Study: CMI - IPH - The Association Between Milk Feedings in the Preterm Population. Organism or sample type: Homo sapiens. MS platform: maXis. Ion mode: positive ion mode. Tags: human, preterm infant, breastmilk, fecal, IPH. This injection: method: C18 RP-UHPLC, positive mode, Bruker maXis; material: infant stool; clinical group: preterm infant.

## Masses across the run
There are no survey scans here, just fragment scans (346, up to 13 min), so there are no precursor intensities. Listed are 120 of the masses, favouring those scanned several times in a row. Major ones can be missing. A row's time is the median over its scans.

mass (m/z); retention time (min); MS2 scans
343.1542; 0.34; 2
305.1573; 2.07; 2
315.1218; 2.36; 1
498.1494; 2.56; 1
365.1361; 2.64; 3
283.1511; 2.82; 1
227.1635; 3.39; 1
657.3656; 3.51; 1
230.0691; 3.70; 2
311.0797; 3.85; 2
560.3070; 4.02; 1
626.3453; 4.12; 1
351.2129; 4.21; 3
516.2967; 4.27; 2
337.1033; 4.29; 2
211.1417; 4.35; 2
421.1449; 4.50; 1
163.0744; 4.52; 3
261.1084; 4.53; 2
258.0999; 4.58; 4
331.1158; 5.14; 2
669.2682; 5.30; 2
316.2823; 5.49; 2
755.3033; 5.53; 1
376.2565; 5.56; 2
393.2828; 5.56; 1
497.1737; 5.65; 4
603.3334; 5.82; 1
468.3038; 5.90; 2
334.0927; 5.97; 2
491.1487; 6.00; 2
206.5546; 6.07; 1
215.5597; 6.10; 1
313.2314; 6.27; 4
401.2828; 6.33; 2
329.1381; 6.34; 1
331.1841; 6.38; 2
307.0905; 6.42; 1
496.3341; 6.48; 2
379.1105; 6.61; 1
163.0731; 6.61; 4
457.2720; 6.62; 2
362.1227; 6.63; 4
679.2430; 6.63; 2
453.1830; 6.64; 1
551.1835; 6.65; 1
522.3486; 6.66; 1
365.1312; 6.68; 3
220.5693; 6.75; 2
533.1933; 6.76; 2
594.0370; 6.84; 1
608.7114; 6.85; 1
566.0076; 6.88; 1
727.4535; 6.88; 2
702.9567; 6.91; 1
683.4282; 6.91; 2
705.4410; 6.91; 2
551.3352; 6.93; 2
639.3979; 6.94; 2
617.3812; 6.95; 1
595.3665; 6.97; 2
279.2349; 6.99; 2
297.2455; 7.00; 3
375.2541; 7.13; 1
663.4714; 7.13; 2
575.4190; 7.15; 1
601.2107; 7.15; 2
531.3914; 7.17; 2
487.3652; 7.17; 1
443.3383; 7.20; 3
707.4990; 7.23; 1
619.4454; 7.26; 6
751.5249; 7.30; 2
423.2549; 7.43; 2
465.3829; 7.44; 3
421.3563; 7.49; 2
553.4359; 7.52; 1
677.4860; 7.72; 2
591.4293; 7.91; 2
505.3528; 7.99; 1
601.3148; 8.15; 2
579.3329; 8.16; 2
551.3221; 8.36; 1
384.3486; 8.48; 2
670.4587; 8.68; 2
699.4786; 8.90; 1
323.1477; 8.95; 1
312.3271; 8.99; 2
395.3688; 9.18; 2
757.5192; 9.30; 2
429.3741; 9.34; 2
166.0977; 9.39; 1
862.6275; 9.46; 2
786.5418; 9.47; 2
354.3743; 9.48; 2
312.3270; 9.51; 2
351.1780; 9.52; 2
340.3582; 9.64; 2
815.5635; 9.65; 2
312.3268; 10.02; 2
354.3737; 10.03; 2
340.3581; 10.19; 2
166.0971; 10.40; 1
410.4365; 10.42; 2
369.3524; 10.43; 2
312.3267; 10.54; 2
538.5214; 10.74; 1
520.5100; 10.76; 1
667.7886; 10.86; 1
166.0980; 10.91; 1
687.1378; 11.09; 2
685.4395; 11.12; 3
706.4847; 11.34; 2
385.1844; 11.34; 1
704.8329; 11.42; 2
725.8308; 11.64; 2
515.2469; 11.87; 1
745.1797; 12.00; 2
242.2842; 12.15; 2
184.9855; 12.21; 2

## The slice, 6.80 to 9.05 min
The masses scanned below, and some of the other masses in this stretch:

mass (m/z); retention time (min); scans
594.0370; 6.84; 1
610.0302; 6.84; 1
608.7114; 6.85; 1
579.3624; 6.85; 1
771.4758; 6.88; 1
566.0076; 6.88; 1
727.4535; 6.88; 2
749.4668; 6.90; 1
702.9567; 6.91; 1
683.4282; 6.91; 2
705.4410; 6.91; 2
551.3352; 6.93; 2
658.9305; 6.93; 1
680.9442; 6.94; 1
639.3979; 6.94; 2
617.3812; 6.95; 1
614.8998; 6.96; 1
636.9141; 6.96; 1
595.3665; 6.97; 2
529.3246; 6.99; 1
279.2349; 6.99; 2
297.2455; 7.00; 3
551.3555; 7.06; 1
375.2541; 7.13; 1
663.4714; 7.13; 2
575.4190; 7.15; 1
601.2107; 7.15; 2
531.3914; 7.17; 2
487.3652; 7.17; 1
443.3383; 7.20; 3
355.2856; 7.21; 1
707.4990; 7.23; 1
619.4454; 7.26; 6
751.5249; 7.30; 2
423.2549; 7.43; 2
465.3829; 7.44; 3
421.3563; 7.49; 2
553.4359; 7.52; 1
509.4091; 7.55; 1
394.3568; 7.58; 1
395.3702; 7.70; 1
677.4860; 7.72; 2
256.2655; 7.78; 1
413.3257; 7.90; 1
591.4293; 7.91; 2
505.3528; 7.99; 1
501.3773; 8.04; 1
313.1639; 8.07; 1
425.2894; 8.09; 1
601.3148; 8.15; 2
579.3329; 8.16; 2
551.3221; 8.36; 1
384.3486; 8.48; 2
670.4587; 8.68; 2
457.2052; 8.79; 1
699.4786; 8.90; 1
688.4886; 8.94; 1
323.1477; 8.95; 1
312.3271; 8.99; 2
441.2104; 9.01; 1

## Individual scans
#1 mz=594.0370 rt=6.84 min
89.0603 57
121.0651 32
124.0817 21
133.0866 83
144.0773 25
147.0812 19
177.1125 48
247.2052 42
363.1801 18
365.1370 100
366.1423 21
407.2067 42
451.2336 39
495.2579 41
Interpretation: Low-mass fragments fit 133.0866 C6H13O3+, 121.0651 C8H9O+, 89.0603 C4H9O2+. Possible markers: 133.0866 (polyethylene glycol unit), 89.0603 (polyethylene glycol unit).

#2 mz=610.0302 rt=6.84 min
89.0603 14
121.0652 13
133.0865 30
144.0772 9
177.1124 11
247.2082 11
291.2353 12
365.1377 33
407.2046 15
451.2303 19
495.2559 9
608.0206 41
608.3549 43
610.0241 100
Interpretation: Low-mass fragments fit 133.0865 C6H13O3+, 121.0652 C8H9O+, 89.0603 C4H9O2+. Possible markers: 133.0865 (polyethylene glycol unit), 89.0603 (polyethylene glycol unit).

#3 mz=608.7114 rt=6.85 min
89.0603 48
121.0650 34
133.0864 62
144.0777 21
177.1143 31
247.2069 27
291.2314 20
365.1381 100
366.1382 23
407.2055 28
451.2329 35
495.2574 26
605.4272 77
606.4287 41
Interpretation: Low-mass fragments fit 133.0864 C6H13O3+, 89.0603 C4H9O2+. Possible markers: 133.0864 (polyethylene glycol unit), 89.0603 (polyethylene glycol unit).

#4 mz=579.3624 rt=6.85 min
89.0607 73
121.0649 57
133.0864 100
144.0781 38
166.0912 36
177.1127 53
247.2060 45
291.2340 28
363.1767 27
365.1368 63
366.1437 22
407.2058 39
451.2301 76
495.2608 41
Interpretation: Low-mass fragments fit 133.0864 C6H13O3+, 89.0607 C4H9O2+. Possible markers: 133.0864 (polyethylene glycol unit), 89.0607 (polyethylene glycol unit).

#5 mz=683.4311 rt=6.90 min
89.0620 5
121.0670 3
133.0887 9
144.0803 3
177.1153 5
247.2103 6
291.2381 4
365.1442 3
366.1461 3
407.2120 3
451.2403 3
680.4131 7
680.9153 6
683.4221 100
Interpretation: Low-mass fragments fit 144.0803 C10H10N+.

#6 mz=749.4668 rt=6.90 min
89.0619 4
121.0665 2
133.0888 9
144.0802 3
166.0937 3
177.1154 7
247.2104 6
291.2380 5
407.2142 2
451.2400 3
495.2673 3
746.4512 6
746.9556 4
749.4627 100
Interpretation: Low-mass fragments fit 144.0802 C10H10N+.

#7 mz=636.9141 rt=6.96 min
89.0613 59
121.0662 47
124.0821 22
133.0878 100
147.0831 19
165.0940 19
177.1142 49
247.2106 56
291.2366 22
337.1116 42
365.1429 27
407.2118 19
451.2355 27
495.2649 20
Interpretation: No annotation.

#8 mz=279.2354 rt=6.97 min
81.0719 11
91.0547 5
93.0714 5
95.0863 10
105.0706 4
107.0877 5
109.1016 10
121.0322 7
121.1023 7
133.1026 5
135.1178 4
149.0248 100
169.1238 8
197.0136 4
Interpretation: Not annotated.

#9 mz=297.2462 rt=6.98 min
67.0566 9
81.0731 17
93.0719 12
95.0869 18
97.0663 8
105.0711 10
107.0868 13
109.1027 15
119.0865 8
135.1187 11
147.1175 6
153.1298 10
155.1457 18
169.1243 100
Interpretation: Unknown.

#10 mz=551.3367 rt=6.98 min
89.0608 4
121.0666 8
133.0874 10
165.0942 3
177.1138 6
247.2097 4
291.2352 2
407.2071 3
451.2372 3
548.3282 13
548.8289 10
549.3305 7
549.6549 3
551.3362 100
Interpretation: Low-mass fragments fit 89.0608 C4H9O2+. Possible markers: 89.0608 (polyethylene glycol unit).

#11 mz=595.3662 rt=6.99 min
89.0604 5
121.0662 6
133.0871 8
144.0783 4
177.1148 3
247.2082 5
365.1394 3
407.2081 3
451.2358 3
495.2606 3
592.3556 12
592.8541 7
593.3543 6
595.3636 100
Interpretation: Low-mass fragments fit 89.0604 C4H9O2+. Possible markers: 89.0604 (polyethylene glycol unit).

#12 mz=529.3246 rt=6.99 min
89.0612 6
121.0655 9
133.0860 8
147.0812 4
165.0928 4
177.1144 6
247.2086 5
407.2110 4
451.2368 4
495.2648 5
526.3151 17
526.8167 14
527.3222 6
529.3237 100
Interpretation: Low-mass fragments fit 121.0655 C8H9O+.

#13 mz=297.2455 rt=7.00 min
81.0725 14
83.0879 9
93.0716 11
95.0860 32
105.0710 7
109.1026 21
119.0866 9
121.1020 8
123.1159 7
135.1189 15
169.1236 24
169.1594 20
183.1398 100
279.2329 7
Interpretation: Low-mass fragments fit 95.0860 C7H11+.

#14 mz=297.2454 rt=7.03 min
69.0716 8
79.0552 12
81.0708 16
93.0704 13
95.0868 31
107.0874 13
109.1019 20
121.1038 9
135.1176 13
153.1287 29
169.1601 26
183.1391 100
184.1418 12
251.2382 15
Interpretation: Low-mass fragments fit 93.0704 C7H9+, 81.0708 C6H9+, 79.0552 C6H7+.

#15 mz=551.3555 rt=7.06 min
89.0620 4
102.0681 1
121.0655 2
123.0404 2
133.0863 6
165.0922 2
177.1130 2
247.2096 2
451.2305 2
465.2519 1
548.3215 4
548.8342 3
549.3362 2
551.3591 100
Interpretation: Ion formula probably C29H52NaO8+. Another ion of the same compound would help confirm this.

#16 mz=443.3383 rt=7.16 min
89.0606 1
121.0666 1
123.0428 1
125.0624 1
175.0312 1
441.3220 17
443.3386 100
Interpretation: Tentative formulas, best first: C26H43N4O2+, score 0.15.

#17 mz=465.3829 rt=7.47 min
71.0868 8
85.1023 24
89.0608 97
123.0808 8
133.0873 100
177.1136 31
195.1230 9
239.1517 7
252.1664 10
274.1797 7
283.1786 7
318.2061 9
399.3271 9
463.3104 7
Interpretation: Low-mass fragments fit 123.0808 C8H11O+.

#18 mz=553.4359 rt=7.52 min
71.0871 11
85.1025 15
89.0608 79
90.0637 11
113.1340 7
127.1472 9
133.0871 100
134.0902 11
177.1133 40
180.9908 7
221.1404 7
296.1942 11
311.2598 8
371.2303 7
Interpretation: Low-mass fragments fit 127.1472 C9H19+.

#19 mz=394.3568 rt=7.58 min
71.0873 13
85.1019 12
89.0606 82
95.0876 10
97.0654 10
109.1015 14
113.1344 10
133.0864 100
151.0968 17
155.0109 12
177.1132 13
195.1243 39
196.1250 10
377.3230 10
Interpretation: Low-mass fragments fit 133.0864 C6H13O3+, 109.1015 C8H13+, 97.0654 C6H9O+, 89.0606 C4H9O2+, 85.1019 C6H13+. Possible markers: 133.0864 (polyethylene glycol unit), 89.0606 (polyethylene glycol unit).

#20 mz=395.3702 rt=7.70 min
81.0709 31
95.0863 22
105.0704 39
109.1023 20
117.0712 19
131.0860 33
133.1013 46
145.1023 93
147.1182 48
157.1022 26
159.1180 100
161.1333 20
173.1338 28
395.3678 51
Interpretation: C29H47+; most likely C29H50O2 as [M+H-2H2O]+. No structure assigned.

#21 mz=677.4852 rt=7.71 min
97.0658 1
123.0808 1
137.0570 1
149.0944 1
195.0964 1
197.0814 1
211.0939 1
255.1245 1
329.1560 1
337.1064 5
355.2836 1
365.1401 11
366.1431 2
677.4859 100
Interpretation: Low-mass fragments fit 123.0808 C8H11O+, 97.0658 C6H9O+.

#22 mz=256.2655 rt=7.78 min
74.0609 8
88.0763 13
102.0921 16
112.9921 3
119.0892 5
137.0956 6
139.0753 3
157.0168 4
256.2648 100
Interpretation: [M+H]+ of C16H33NO; a weak lead is Palmitamide, CCCCCCCCCCCCCCCC(N)=O or something close to it. A better scan would help confirm this. Estimated probability 0.55.
Peaks: 256.2648 = precursor; 102.0921 = C5H12NO+ (C11H22 lost); 88.0763 = C4H10NO+ (C12H24 lost); 74.0609 = C3H8NO+ (C13H26 lost)

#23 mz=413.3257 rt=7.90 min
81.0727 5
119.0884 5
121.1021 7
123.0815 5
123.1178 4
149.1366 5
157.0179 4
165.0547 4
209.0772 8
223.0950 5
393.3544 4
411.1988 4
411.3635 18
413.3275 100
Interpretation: Low-mass fragments fit 123.1178 C9H15+, 121.1021 C9H13+.

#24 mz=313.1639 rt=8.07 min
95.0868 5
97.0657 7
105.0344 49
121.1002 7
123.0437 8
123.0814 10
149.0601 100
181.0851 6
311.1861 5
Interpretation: Ion formula probably C16H25O6+. The call may need more than this one scan. Estimated probability 0.54.
Peaks: 181.0851 = C10H13O3+ (C6H12O3 lost); 149.0601 = C9H9O2+ (C7H16O4 lost); 123.0814 = C8H11O+ (C8H14O5 lost); 123.0437 = C7H7O2+ (C9H18O4 lost); 121.1002 = C9H13+ (C7H12O6 lost); 105.0344 = C7H5O+; 97.0657 = C6H9O+

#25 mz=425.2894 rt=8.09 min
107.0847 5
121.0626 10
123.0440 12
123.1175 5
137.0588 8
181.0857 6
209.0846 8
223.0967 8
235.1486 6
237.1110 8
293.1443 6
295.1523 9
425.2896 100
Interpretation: Ion formula probably C24H41O6+. Estimated probability 0.66.
Structure candidates for C24H40O6 [M+H]+, most likely first: 0.29 4,5-di-O-acetyl hygrophorone A14, CCCCCCCCCCCCCCC(OC(C)=O)C1(O)C(=O)C=CC1OC(C)=O; 0.08 CCCCCCCCc1ccc2c(c1)OCCOCCOCCOCCOCCO2; 0.63 other
Peaks: 425.2896 = precursor; 295.1523 = C16H23O5+ (C8H18O lost); 237.1110 = C13H17O4+ (C11H24O2 lost); 223.0967 = C12H15O4+; 181.0857 = C10H13O3+; 137.0588 = C8H9O2+; 123.1175 = C9H15+; 123.0440 = C7H7O2+; 107.0847 = C8H11+

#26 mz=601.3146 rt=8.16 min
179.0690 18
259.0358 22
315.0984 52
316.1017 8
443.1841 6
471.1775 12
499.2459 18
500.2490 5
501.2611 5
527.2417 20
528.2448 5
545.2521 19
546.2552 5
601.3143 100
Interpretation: Tentative formulas, best first: C35H46NaO7+, score 0.13. Losses from the precursor: C4H8 to 545.2521.

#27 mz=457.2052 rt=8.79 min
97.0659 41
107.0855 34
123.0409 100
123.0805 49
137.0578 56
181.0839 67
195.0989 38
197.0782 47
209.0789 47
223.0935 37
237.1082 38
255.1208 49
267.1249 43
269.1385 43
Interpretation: Ion formula probably C20H34NaO10+. The call may need more than this one scan. Estimated probability 0.67.
Peaks: 269.1385 = C14H21O5+ (C6H13NaO5 lost); 255.1208 = C11H20NaO5+; 237.1082 = C11H18NaO4+; 223.0935 = C10H16NaO4+; 209.0789 = C9H14NaO4+; 197.0782 = C8H14NaO4+; 195.0989 = C9H16NaO3+; 181.0839 = C8H14NaO3+; 137.0578 = C6H10NaO2+; 123.0805 = C8H11O+; 123.0409 = C5H8NaO2+; 107.0855 = C8H11+

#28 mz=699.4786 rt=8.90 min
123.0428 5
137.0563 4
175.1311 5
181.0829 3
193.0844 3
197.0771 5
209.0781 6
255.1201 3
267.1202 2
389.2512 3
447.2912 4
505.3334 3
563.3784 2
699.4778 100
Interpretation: Unassigned.

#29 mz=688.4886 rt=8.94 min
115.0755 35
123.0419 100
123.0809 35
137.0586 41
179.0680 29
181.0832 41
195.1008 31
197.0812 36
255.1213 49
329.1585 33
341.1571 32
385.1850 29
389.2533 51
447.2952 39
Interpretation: Tentative formulas, best first: C35H72NNaO8P+, score 0.38. Low-mass fragments fit 123.0809 C8H11O+.

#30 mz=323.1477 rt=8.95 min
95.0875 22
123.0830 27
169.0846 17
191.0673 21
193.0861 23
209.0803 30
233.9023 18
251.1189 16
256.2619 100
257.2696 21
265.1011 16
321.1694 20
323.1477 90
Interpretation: Ion formula probably C15H24NaO6+. The call may need more than this one scan. Some main peaks are unassigned, so the spectrum may be mixed.

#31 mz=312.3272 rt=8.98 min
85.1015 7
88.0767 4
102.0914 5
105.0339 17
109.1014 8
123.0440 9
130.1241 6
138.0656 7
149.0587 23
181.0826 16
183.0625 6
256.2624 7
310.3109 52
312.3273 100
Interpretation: Ion formula probably C20H42NO+.

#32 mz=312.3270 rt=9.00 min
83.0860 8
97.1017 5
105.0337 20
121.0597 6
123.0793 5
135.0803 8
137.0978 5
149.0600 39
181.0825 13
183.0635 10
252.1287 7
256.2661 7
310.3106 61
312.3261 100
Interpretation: Ion formula probably C20H42NO+.

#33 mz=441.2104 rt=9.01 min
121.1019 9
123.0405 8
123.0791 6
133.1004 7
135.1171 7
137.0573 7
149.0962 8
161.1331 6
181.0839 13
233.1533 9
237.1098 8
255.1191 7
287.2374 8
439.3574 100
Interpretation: Low-mass fragments fit 161.1331 C12H17+, 135.1171 C10H15+, 133.1004 C10H13+, 121.1019 C9H13+.

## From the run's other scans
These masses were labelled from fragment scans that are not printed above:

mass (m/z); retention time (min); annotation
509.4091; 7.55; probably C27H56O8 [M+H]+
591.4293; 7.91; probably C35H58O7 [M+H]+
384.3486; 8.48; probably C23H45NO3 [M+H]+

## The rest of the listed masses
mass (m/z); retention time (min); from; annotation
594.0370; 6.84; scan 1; no label
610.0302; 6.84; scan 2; no label
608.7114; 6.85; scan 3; no label
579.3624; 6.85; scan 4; no label
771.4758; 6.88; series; probably an ethoxylated polymer, in a series 44.026 Da apart in neutral mass
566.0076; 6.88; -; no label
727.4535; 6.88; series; probably an ethoxylated polymer, in a series 44.026 Da apart in neutral mass
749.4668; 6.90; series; probably an ethoxylated polymer, in a series 44.026 Da apart in neutral mass
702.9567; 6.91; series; probably an ethoxylated polymer, in a series 44.026 Da apart in neutral mass
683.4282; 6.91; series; probably an ethoxylated polymer, in a series 44.026 Da apart in neutral mass
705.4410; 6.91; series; probably an ethoxylated polymer, in a series 44.026 Da apart in neutral mass
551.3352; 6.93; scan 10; no label
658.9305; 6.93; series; probably an ethoxylated polymer, in a series 44.026 Da apart in neutral mass
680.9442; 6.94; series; probably an ethoxylated polymer, in a series 44.026 Da apart in neutral mass
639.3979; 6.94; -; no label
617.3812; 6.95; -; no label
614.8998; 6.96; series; probably an ethoxylated polymer, in a series 44.026 Da apart in neutral mass
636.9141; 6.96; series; probably an ethoxylated polymer, in a series 44.026 Da apart in neutral mass
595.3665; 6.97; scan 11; no label
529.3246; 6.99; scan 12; no label
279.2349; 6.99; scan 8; no label
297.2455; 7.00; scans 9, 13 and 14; no label
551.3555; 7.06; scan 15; tentatively C29H52NaO8+
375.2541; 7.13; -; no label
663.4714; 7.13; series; probably an ethoxylated polymer, in a series 44.026 Da apart in neutral mass
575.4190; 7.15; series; probably an ethoxylated polymer, in a series 44.026 Da apart in neutral mass
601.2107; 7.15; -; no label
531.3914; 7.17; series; probably an ethoxylated polymer, in a series 44.026 Da apart in neutral mass
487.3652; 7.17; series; probably an ethoxylated polymer, in a series 44.026 Da apart in neutral mass
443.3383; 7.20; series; probably an ethoxylated polymer, in a series 44.026 Da apart in neutral mass
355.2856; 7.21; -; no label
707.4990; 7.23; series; probably an ethoxylated polymer, in a series 44.026 Da apart in neutral mass
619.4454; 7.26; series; probably an ethoxylated polymer, in a series 44.026 Da apart in neutral mass
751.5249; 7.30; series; probably an ethoxylated polymer, in a series 44.026 Da apart in neutral mass
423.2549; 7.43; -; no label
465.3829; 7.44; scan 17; no label
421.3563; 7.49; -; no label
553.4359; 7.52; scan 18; no label
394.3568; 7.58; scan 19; no label
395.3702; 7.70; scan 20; probably C29H50O2 [M+H-2H2O]+
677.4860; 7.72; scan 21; no label
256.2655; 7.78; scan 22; tentatively Palmitamide or an isomer, C16H33NO [M+H]+, usually a lab contaminant
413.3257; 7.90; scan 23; no label
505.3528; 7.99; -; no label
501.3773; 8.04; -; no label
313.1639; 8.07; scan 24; tentatively C16H25O6+
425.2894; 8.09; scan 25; tentatively C24H41O6+
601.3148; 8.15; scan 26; no label
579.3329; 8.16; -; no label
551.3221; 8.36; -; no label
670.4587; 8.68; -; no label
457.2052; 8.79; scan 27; tentatively C20H34NaO10+
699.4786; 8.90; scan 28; no label
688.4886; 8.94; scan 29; no label
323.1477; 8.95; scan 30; tentatively C15H24NaO6+ (the spectrum may be mixed)
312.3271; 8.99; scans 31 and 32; tentatively C20H42NO+
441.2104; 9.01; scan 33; no label